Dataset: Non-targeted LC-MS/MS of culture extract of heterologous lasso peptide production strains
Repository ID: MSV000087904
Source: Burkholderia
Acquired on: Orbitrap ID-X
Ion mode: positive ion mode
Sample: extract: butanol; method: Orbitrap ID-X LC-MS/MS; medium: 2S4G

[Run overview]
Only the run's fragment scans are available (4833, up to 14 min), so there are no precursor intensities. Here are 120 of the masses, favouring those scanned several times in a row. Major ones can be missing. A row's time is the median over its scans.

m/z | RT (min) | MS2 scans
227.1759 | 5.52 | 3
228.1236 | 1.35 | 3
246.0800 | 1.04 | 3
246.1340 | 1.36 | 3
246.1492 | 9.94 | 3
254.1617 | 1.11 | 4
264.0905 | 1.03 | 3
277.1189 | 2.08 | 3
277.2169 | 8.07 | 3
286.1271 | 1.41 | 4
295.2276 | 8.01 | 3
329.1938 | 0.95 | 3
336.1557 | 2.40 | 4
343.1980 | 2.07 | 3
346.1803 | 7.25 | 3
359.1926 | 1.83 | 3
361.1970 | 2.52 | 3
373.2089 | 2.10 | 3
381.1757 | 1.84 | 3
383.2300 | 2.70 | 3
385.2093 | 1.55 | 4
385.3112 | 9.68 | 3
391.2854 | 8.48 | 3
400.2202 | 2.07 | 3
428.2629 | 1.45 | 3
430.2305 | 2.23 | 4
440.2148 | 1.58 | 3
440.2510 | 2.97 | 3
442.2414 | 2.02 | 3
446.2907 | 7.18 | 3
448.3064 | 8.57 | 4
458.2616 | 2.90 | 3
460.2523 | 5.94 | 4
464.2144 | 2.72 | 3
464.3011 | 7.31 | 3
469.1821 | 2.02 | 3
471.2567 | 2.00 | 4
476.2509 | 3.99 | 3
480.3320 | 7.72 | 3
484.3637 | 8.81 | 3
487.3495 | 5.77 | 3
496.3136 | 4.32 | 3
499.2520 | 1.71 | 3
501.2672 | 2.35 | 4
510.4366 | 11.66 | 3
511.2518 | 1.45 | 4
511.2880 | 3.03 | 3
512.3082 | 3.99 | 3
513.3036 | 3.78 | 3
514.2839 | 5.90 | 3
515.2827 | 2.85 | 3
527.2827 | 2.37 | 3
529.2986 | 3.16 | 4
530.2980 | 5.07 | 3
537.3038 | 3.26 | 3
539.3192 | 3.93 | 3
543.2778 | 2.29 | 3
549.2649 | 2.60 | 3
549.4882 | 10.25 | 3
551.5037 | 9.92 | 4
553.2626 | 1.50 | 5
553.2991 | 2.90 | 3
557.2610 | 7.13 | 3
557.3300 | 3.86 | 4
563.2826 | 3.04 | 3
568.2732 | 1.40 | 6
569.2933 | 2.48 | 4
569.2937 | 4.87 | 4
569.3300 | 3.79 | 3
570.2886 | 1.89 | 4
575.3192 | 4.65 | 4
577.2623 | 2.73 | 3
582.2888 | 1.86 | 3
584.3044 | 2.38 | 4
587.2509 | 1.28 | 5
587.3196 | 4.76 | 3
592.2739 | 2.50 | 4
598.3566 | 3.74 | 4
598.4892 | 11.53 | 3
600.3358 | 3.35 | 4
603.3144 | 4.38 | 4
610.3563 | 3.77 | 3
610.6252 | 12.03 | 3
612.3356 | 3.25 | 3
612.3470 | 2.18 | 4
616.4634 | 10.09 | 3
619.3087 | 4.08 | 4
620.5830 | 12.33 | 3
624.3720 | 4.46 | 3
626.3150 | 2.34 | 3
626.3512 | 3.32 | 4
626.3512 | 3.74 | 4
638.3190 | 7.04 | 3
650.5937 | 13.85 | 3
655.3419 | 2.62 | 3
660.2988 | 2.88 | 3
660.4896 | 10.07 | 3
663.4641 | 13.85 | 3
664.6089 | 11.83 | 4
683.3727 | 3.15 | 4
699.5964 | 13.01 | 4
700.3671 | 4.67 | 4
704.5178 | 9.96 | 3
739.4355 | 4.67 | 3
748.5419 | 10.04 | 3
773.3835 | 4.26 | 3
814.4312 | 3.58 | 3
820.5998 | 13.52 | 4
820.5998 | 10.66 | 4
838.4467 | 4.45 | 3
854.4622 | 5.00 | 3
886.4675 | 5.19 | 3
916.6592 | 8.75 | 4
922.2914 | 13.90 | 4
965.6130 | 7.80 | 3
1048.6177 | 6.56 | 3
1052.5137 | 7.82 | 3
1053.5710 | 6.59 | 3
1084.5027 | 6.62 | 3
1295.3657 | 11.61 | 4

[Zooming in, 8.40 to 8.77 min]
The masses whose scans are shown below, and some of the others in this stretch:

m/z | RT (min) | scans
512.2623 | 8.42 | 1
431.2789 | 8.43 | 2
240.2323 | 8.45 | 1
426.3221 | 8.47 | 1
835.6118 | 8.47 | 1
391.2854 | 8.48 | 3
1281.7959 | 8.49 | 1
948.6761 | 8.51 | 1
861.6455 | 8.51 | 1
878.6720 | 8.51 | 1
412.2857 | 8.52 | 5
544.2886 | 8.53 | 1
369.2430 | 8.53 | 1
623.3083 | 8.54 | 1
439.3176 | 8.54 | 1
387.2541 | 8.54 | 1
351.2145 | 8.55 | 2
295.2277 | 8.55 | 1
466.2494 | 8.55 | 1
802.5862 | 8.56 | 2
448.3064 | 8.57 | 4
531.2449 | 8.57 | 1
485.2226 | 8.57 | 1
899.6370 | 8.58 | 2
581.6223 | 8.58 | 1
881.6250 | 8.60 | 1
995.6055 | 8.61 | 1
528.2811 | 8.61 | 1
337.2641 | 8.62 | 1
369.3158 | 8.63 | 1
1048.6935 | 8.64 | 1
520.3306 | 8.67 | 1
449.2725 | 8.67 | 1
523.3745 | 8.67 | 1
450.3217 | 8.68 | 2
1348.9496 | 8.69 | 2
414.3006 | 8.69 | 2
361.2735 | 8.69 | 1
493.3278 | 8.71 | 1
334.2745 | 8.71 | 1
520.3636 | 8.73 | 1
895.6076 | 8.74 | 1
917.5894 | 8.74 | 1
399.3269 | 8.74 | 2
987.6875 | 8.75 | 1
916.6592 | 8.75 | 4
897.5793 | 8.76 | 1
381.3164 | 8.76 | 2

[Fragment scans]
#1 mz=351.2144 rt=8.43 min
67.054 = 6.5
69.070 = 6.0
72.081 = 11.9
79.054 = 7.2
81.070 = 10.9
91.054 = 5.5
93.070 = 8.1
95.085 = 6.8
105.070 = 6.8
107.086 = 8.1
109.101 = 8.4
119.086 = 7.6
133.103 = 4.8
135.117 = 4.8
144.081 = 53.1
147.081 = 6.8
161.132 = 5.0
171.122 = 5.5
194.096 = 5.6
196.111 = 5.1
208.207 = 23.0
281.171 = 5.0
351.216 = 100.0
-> Ion formula probably C18H32NaO5+. The call may need more than this one scan.

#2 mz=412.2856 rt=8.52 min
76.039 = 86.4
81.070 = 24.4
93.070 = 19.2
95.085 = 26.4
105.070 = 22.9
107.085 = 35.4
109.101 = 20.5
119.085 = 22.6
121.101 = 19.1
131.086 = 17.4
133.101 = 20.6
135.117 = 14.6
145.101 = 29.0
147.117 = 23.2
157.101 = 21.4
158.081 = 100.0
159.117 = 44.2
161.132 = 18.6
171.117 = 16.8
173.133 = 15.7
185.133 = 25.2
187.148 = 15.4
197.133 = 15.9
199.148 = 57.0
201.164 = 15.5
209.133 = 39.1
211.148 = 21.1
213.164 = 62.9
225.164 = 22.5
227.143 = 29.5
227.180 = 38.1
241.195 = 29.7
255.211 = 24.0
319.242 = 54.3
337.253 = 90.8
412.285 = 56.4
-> The ion is C26H38NO3+. Estimated probability 0.99. Likely class: Steroids and steroid derivatives.
Fragment ions:
76.039 C2H6NO2+
81.070 C6H9+
93.070 C7H9+
95.085 C7H11+
105.070 C8H9+
107.085 C8H11+
109.101 C8H13+
119.085 C9H11+
121.101 C9H13+
131.086 C10H11+
133.101 C10H13+
135.117 C10H15+
145.101 C11H13+
147.117 C11H15+
157.101 C12H13+
158.081 C7H12NO3+
159.117 C12H15+
161.132 C12H17+
171.117 C13H15+
173.133 C13H17+
185.133 C14H17+
187.148 C14H19+
197.133 C15H17+
199.148 C15H19+
201.164 C15H21+
209.133 C16H17+
211.148 C16H19+
213.164 C16H21+
225.164 C17H21+
227.143 C16H19O+
227.180 C17H23+
241.195 C18H25+
255.211 C19H27+
319.242 C24H31+
337.253 C24H33O+
412.285 C26H38NO3+ precursor

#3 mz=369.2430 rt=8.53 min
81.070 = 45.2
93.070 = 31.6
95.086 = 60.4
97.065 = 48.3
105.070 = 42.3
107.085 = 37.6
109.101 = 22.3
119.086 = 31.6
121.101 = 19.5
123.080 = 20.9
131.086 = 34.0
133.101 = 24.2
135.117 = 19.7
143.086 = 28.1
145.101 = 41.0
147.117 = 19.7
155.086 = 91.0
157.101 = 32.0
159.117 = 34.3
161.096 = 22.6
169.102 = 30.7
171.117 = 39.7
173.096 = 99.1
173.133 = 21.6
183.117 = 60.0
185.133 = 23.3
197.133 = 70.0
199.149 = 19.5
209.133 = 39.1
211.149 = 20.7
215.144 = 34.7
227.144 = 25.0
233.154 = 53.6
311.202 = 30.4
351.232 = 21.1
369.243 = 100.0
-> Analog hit: dydrogesterone | CC(=O)C1CCC2C3C=CC4=CC(=O)CCC4(C)C3CCC12C | [M+H]+ | delta +56.0262 | +C3H4O. That gives C24H32O3 ([M+H]+). The link is tentative.
Fragment ions:
81.070 C6H9+
93.070 C7H9+
95.086 C7H11+
97.065 C6H9O+
105.070 C8H9+
107.085 C8H11+
109.101 C8H13+
119.086 C9H11+
121.101 C9H13+
123.080 C8H11O+
131.086 C10H11+
133.101 C10H13+
143.086 C11H11+
145.101 C11H13+
147.117 C11H15+
155.086 C12H11+
157.101 C12H13+
159.117 C12H15+
161.096 C11H13O+
169.102 C13H13+
171.117 C13H15+
173.096 C12H13O+
173.133 C13H17+
183.117 C14H15+
185.133 C14H17+
197.133 C15H17+
209.133 C16H17+
211.149 C16H19+
215.144 C15H19O+
227.144 C16H19O+
369.243 C24H33O3+ precursor

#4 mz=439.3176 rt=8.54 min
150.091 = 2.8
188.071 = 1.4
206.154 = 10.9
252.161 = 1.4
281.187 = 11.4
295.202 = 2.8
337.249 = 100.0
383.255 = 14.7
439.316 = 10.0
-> C24H43N2O5+ fits the precursor's mass; [M+H]+ of C24H42N2O5. Structure not assigned.
Fragment ions:
206.154 C13H20NO+
281.187 C15H25N2O3+
337.249 C19H33N2O3+
383.255 C20H35N2O5+
439.316 C24H43N2O5+ precursor

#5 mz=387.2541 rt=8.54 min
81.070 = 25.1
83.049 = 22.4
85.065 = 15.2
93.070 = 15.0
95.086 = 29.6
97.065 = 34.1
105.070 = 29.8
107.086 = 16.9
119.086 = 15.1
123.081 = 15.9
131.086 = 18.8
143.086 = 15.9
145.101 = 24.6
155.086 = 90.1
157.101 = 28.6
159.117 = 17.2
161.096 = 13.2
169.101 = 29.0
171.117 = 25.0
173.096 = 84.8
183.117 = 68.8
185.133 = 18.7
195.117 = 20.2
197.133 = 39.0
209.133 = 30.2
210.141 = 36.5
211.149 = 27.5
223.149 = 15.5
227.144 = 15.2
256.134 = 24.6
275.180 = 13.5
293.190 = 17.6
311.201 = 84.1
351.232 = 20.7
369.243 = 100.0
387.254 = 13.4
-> Level 3: related to the [M+H-H2O]+ ion of Corticosterone, CC12CCC(=O)C=C1CCC1C2C(O)CC2(C)C(C(=O)CO)CCC12, with +C3H6O (+58.0419 Da). That gives C24H35O4+. Treat the relationship as a lead only.
Fragment ions:
81.070 C6H9+
83.049 C5H7O+
93.070 C7H9+
95.086 C7H11+
97.065 C6H9O+
105.070 C8H9+
107.086 C8H11+
119.086 C9H11+
123.081 C8H11O+
131.086 C10H11+
143.086 C11H11+
145.101 C11H13+
155.086 C12H11+
157.101 C12H13+
159.117 C12H15+
169.101 C13H13+
171.117 C13H15+
173.096 C12H13O+
183.117 C14H15+
197.133 C15H17+
209.133 C16H17+
211.149 C16H19+
223.149 C17H19+
227.144 C16H19O+
275.180 C21H23+
293.190 C21H25O+
311.201 C21H27O2+
351.232 C24H31O2+
369.243 C24H33O3+
387.254 C24H35O4+ precursor

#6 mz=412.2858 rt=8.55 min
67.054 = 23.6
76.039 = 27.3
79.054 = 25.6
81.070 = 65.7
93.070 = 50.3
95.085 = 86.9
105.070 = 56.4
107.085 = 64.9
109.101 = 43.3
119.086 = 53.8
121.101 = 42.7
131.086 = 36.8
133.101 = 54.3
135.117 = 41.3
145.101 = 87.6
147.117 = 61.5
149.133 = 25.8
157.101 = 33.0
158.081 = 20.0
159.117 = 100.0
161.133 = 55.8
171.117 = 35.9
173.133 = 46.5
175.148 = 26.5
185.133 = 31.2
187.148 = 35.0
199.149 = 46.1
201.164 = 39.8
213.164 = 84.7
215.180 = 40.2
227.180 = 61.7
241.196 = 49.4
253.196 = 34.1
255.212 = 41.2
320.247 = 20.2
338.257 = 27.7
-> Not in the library, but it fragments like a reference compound (CC12CCC(O)CC1=CCC1C2CCC2(C)C(Nc3cc(C(=O)O)ccc3O)CCC12) offset by -13.9793 = +H2 -O. Formula C26H37NO3, [M+H]+. Treat the relationship as a lead only.
Fragment ions:
67.054 C5H7+
79.054 C6H7+
81.070 C6H9+
93.070 C7H9+
95.085 C7H11+
105.070 C8H9+
107.085 C8H11+
109.101 C8H13+
119.086 C9H11+
121.101 C9H13+
131.086 C10H11+
133.101 C10H13+
135.117 C10H15+
145.101 C11H13+
147.117 C11H15+
149.133 C11H17+
157.101 C12H13+
159.117 C12H15+
161.133 C12H17+
171.117 C13H15+
173.133 C13H17+
175.148 C13H19+
185.133 C14H17+
187.148 C14H19+
199.149 C15H19+
201.164 C15H21+
213.164 C16H21+
227.180 C17H23+
241.196 C18H25+
255.212 C19H27+

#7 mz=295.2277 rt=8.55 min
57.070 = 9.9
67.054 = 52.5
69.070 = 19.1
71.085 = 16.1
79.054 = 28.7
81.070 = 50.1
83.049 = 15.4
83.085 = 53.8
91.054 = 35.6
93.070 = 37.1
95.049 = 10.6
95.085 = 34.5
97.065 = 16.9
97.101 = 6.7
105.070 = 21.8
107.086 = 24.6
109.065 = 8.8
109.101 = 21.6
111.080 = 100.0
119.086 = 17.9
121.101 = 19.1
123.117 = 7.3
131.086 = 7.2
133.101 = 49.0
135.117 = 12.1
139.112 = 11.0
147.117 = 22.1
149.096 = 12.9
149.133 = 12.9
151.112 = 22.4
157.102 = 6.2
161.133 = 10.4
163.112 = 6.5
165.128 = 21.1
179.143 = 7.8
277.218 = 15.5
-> The ion is C18H31O3+. Estimated probability 1.00.
Fragment ions:
57.070 C4H9+
67.054 C5H7+
69.070 C5H9+
71.085 C5H11+
79.054 C6H7+
81.070 C6H9+
83.049 C5H7O+
83.085 C6H11+
91.054 C7H7+
93.070 C7H9+
95.049 C6H7O+
95.085 C7H11+
97.065 C6H9O+
97.101 C7H13+
105.070 C8H9+
107.086 C8H11+
109.065 C7H9O+
109.101 C8H13+
111.080 C7H11O+
119.086 C9H11+
121.101 C9H13+
123.117 C9H15+
131.086 C10H11+
133.101 C10H13+
135.117 C10H15+
139.112 C9H15O+
147.117 C11H15+
149.096 C10H13O+
149.133 C11H17+
151.112 C10H15O+
157.102 C12H13+
161.133 C12H17+
163.112 C11H15O+
165.128 C11H17O+
179.143 C12H19O+

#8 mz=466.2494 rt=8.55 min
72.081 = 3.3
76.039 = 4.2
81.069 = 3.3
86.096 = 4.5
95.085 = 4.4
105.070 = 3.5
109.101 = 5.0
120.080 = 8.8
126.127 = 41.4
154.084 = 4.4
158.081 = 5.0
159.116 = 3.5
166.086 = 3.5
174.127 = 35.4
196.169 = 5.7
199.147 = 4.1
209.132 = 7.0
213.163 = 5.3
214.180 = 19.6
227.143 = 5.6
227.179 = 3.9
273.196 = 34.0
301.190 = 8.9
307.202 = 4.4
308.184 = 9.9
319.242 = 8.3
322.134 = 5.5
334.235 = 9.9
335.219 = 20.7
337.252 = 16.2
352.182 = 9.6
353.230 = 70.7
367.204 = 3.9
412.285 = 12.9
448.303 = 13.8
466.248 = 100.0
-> By mass alone: 174.127 C12H16N+, 158.081 C7H12NO3+, 126.127 C8H16N+, 120.080 C8H10N+, 109.101 C8H13+, 95.085 C7H11+, 86.096 C5H12N+, 76.039 C2H6NO2+.

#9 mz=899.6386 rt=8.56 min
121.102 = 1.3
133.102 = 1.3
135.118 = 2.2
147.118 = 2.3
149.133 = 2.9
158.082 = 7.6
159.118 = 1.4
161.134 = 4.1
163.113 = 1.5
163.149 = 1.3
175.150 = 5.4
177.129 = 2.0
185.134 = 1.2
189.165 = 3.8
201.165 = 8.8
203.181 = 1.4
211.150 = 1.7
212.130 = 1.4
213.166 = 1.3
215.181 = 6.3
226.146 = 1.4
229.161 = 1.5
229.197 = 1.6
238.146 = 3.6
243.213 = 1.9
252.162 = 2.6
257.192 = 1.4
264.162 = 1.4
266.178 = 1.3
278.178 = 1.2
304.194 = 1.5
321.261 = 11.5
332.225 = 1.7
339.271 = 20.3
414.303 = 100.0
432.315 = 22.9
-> C26H43NO5, seen as [2M+H]+. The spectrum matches Glycoursodeoxycholic acid, CC(CCC(=O)NCC(=O)O)C1CCC2C3C(O)CC4CC(O)CCC4(C)C3CCC12C (MSI level 2). The spectrum does not separate it from glycodeoxycholic acid (CC(CCC(=O)NCC(=O)O)C1CCC2C3CCC4CC(O)CCC4(C)C3CC(O)C12C). (Lipids and lipid-like molecules > Steroids and steroid derivatives).
Fragment ions:
121.102 C9H13+
133.102 C10H13+
135.118 C10H15+
147.118 C11H15+
149.133 C11H17+
414.303 C29H38N2+•
432.315 C29H40N2O+•

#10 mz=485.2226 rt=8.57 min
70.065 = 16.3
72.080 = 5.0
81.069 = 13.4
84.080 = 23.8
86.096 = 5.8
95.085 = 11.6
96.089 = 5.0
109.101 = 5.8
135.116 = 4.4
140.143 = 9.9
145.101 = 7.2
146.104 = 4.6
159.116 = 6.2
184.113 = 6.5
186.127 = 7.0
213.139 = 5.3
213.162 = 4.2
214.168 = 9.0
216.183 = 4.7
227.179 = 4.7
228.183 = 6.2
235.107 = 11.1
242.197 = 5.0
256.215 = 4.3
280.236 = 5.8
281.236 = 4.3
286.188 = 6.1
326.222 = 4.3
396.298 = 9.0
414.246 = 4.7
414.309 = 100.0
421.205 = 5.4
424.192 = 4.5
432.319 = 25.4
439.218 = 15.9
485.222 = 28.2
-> Neutral losses: CH2O2 to 439.218. By mass alone: 159.116 C12H15+, 145.101 C11H13+, 140.143 C9H18N+, 109.101 C8H13+, 95.085 C7H11+, 86.096 C5H12N+, 84.080 C5H10N+, 81.069 C6H9+, 72.080 C4H10N+, 70.065 C4H8N+. Possible markers: 84.080 (lysine or pipecolate immonium), 70.065 (proline immonium).

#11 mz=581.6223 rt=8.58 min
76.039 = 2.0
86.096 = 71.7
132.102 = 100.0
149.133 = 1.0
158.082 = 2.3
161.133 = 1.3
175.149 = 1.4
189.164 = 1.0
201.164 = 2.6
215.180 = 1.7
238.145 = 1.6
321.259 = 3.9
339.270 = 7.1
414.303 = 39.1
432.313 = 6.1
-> By mass alone: 132.102 C6H14NO2+, 86.096 C5H12N+. Possible markers: 86.096 (leucine or isoleucine immonium).

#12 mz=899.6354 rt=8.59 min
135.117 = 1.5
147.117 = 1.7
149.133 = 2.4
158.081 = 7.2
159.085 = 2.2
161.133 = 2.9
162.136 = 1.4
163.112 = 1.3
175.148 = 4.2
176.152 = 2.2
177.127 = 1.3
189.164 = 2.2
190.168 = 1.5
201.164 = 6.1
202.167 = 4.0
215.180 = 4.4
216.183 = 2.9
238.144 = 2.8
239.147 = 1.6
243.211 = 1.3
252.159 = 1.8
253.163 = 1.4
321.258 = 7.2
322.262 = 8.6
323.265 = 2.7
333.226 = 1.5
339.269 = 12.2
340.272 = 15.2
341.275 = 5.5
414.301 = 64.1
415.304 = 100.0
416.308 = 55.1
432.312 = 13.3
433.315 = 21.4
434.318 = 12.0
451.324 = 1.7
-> The ion is C52H87N2O10+. Estimated probability 1.00. Likely class: Steroids and steroid derivatives.
Fragment ions:
158.081 C7H12NO3+
175.148 C13H19+
201.164 C15H21+
215.180 C16H23+
321.258 C24H33+
339.269 C24H35O+
414.301 C26H40NO3+
415.304 C23H43O6+
416.308 C30H40O+•
432.312 C26H42NO4+
433.315 C23H45O7+
434.318 C30H42O2+•

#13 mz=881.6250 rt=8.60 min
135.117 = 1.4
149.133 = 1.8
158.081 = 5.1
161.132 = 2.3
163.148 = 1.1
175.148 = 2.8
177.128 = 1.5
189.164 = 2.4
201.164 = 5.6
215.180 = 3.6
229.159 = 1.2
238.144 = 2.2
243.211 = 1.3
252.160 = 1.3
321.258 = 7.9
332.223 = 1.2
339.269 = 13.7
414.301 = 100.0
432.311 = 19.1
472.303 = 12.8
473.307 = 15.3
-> The ion is C52H85N2O9+. Another ion of the same compound would help confirm this. Estimated probability 0.96.
Fragment ions:
158.081 C7H12NO3+
201.164 C15H21+
321.258 C24H33+
339.269 C24H35O+
414.301 C26H40NO3+
432.311 C26H42NO4+
472.303 C25H44O8+•
473.307 C32H41O3+

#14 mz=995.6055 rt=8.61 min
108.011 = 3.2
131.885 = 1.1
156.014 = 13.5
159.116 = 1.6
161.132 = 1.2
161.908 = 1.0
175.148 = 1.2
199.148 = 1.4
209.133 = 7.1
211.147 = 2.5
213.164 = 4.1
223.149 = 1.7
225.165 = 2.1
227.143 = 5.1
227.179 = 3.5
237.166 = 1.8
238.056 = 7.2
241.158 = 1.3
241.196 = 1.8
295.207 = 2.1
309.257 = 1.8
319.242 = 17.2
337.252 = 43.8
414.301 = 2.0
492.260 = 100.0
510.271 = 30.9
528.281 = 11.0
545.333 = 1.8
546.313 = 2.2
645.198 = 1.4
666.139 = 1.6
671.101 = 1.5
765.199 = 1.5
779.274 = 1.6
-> Ion formula probably C52H87N2O16+. Estimated probability 0.51.
Fragment ions:
156.014 C2H6NO7+
209.133 C16H17+
213.164 C16H21+
227.143 C16H19O+
238.056 C7H12NO8+
319.242 C24H31+
337.252 C24H33O+
492.260 C26H38NO8+
510.271 C26H40NO9+

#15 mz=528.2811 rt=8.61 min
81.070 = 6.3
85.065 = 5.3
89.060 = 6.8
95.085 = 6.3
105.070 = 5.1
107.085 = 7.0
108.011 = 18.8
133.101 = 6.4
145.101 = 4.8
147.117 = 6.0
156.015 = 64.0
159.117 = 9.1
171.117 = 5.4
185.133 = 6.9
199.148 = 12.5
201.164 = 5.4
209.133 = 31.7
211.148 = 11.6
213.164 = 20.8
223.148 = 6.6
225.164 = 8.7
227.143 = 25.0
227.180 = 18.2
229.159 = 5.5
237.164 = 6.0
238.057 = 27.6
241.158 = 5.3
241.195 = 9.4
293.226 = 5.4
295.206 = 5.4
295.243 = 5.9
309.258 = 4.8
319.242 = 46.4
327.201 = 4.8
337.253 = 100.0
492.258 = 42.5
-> Ion formula probably C26H42NO10+. Estimated probability 0.60. Likely class: Steroids and steroid derivatives.
Structure candidates for C26H41NO10 [M+H]+, most likely first:
0.20 CC(CCC(=O)NCC(=O)O)C1CCC2C3C(O)CC4CC(O)(O)C(O)(O)C(=O)C4(C)C3CC(O)C12C
0.80 none of these
Fragment ions:
81.070 C6H9+
85.065 C5H9O+
89.060 C4H9O2+
95.085 C7H11+
105.070 C8H9+
107.085 C8H11+
133.101 C10H13+
145.101 C11H13+
147.117 C11H15+
156.015 C2H6NO7+
159.117 C12H15+
171.117 C13H15+
185.133 C14H17+
199.148 C15H19+
201.164 C15H21+
209.133 C16H17+
211.148 C16H19+
213.164 C16H21+
223.148 C17H19+
225.164 C17H21+
227.143 C16H19O+
227.180 C17H23+
229.159 C16H21O+
237.164 C18H21+
241.195 C18H25+
295.243 C22H31+
309.258 C23H33+
319.242 C24H31+
327.201 C14H31O8+
337.253 C24H33O+
492.258 C26H38NO8+

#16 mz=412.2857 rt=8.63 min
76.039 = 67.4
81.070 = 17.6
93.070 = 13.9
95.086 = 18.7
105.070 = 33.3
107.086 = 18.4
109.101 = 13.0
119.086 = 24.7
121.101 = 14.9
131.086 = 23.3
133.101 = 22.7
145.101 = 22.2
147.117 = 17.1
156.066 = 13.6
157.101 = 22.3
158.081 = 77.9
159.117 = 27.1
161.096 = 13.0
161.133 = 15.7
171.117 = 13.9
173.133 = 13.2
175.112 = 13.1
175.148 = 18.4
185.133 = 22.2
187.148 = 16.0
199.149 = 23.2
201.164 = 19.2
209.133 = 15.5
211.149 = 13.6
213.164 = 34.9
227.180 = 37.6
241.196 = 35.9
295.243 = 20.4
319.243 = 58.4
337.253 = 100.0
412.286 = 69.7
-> Level 3: related to the [M+H-2H2O]+ ion of Glycoursodeoxycholic acid, CC(CCC(=O)NCC(=O)O)C1CCC2C3C(O)CC4CC(O)CCC4(C)C3CCC12C, with -H2 (-2.0157 Da). Ion formula C26H38NO3+. The link is tentative.
Fragment ions:
76.039 C2H6NO2+
81.070 C6H9+
93.070 C7H9+
95.086 C7H11+
105.070 C8H9+
107.086 C8H11+
109.101 C8H13+
119.086 C9H11+
121.101 C9H13+
131.086 C10H11+
133.101 C10H13+
145.101 C11H13+
147.117 C11H15+
156.066 C7H10NO3+
157.101 C12H13+
158.081 C7H12NO3+
159.117 C12H15+
161.096 C11H13O+
161.133 C12H17+
171.117 C13H15+
173.133 C13H17+
175.112 C12H15O+
175.148 C13H19+
185.133 C14H17+
187.148 C14H19+
199.149 C15H19+
201.164 C15H21+
209.133 C16H17+
211.149 C16H19+
213.164 C16H21+
227.180 C17H23+
241.196 C18H25+
319.243 C24H31+
337.253 C24H33O+
412.286 C26H38NO3+ precursor

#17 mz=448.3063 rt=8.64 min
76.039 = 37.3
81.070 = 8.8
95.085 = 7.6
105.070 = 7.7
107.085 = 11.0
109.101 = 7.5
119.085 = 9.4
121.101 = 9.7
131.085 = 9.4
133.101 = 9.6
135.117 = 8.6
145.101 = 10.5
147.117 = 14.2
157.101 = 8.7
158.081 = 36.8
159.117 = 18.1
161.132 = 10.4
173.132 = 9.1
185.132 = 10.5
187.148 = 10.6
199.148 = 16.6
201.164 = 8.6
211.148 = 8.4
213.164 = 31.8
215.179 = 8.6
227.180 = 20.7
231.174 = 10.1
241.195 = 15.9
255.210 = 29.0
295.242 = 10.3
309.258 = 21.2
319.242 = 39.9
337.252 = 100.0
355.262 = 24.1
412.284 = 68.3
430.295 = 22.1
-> The ion is C26H42NO5+. Estimated probability 1.00. Likely class: Steroids and steroid derivatives.
Fragment ions:
76.039 C2H6NO2+
81.070 C6H9+
95.085 C7H11+
105.070 C8H9+
107.085 C8H11+
109.101 C8H13+
119.085 C9H11+
121.101 C9H13+
131.085 C10H11+
133.101 C10H13+
135.117 C10H15+
145.101 C11H13+
147.117 C11H15+
157.101 C12H13+
158.081 C7H12NO3+
159.117 C12H15+
161.132 C12H17+
173.132 C13H17+
185.132 C14H17+
187.148 C14H19+
199.148 C15H19+
201.164 C15H21+
211.148 C16H19+
213.164 C16H21+
215.179 C16H23+
227.180 C17H23+
231.174 C16H23O+
241.195 C18H25+
255.210 C19H27+
295.242 C22H31+
309.258 C23H33+
319.242 C24H31+
337.252 C24H33O+
355.262 C24H35O2+
412.284 C26H38NO3+
430.295 C26H40NO4+

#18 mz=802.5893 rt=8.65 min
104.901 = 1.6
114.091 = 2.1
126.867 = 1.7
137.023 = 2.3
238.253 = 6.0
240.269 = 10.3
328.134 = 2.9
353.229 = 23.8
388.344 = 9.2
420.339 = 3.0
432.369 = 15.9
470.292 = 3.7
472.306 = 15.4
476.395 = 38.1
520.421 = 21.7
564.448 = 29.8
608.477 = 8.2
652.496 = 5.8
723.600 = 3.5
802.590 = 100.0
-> Ion formula probably C40H84NO14+. Estimated probability 0.58.
Fragment ions:
114.091 C6H12NO+
137.023 C7H5O3+
238.253 C16H32N+
240.269 C16H34N+
388.344 C22H46NO4+
432.369 C24H50NO5+
476.395 C26H54NO6+
520.421 C28H58NO7+
564.448 C30H62NO8+
802.590 C40H84NO14+ precursor

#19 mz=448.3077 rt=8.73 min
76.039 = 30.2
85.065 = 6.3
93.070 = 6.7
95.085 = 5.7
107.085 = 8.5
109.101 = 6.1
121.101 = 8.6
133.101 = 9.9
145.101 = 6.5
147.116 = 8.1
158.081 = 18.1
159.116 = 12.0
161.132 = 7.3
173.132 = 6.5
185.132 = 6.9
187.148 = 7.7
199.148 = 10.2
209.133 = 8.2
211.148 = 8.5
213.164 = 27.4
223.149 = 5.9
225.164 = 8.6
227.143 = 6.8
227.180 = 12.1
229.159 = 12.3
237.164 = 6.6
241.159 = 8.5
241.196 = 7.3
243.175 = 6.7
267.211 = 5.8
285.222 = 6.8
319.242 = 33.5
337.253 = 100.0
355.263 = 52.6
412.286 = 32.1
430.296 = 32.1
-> The ion is C26H42NO5+. Estimated probability 1.00. Likely class: Steroids and steroid derivatives.
Fragment ions:
76.039 C2H6NO2+
85.065 C5H9O+
93.070 C7H9+
95.085 C7H11+
107.085 C8H11+
109.101 C8H13+
121.101 C9H13+
133.101 C10H13+
145.101 C11H13+
147.116 C11H15+
158.081 C7H12NO3+
159.116 C12H15+
161.132 C12H17+
173.132 C13H17+
185.132 C14H17+
187.148 C14H19+
199.148 C15H19+
209.133 C16H17+
211.148 C16H19+
213.164 C16H21+
223.149 C17H19+
225.164 C17H21+
227.143 C16H19O+
227.180 C17H23+
229.159 C16H21O+
237.164 C18H21+
241.159 C17H21O+
241.196 C18H25+
243.175 C17H23O+
267.211 C20H27+
285.222 C20H29O+
319.242 C24H31+
337.253 C24H33O+
355.263 C24H35O2+
412.286 C26H38NO3+
430.296 C26H40NO4+

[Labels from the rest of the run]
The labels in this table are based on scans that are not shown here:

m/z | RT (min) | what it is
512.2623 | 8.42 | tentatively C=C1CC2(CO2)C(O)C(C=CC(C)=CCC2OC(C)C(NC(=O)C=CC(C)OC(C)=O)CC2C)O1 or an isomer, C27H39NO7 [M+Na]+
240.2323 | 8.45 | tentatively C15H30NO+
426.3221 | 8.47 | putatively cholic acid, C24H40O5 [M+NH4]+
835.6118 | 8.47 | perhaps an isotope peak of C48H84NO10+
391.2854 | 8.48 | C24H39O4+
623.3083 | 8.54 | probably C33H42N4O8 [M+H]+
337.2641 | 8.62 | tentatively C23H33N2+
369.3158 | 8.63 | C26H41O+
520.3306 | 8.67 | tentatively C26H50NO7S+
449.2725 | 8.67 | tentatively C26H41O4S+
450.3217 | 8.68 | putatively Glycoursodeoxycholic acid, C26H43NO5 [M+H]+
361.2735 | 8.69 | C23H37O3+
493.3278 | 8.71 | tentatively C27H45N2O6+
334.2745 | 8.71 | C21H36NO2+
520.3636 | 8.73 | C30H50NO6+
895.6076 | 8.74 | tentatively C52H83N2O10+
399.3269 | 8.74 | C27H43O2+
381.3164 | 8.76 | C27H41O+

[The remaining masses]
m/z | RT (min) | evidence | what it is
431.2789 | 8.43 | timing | probably [M+Na]+ of the molecule that gives 426.3221 (putatively cholic acid)
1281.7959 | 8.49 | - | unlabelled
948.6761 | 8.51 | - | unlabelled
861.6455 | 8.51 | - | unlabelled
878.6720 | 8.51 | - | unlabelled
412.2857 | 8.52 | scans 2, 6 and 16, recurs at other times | probably C26H37NO3 [M+H]+ (perhaps background, or a peak's tail)
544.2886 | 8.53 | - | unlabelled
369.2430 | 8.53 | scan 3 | probably C24H32O3 [M+H]+
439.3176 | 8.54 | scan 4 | probably C24H42N2O5 [M+H]+
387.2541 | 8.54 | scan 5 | C24H35O4+
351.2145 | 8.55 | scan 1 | tentatively C18H32NaO5+
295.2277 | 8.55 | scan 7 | C18H31O3+
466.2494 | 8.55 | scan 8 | unlabelled
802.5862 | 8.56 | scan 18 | tentatively C40H84NO14+
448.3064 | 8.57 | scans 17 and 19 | C26H42NO5+
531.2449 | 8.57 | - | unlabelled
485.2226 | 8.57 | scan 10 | unlabelled
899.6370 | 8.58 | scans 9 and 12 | putatively Glycoursodeoxycholic acid or an isomer, C26H43NO5 [2M+H]+
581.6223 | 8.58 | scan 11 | unlabelled
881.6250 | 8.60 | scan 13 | probably C52H85N2O9+
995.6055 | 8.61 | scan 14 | tentatively C52H87N2O16+
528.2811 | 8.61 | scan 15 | tentatively C26H42NO10+
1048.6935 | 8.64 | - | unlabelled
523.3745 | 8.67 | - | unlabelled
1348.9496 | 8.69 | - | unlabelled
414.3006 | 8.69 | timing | probably [M+H-2H2O]+ of the molecule that gives 450.3217 (putatively Glycoursodeoxycholic acid)
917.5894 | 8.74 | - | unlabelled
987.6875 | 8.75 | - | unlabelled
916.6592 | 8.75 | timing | probably [2M+NH4]+ of the molecule that gives 450.3217 (putatively Glycoursodeoxycholic acid)
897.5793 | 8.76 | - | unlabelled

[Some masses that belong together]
- At 8.47 min, 2 masses probably come from one molecule, putatively cholic acid (C24H40O5): 426.3221 [M+NH4]+ and 431.2789 [M+Na]+.
- At 8.68 min, 3 masses probably come from one molecule, putatively Glycoursodeoxycholic acid (C26H43NO5): 450.3217 [M+H]+, 414.3006 [M+H-2H2O]+ and 916.6592 [2M+NH4]+.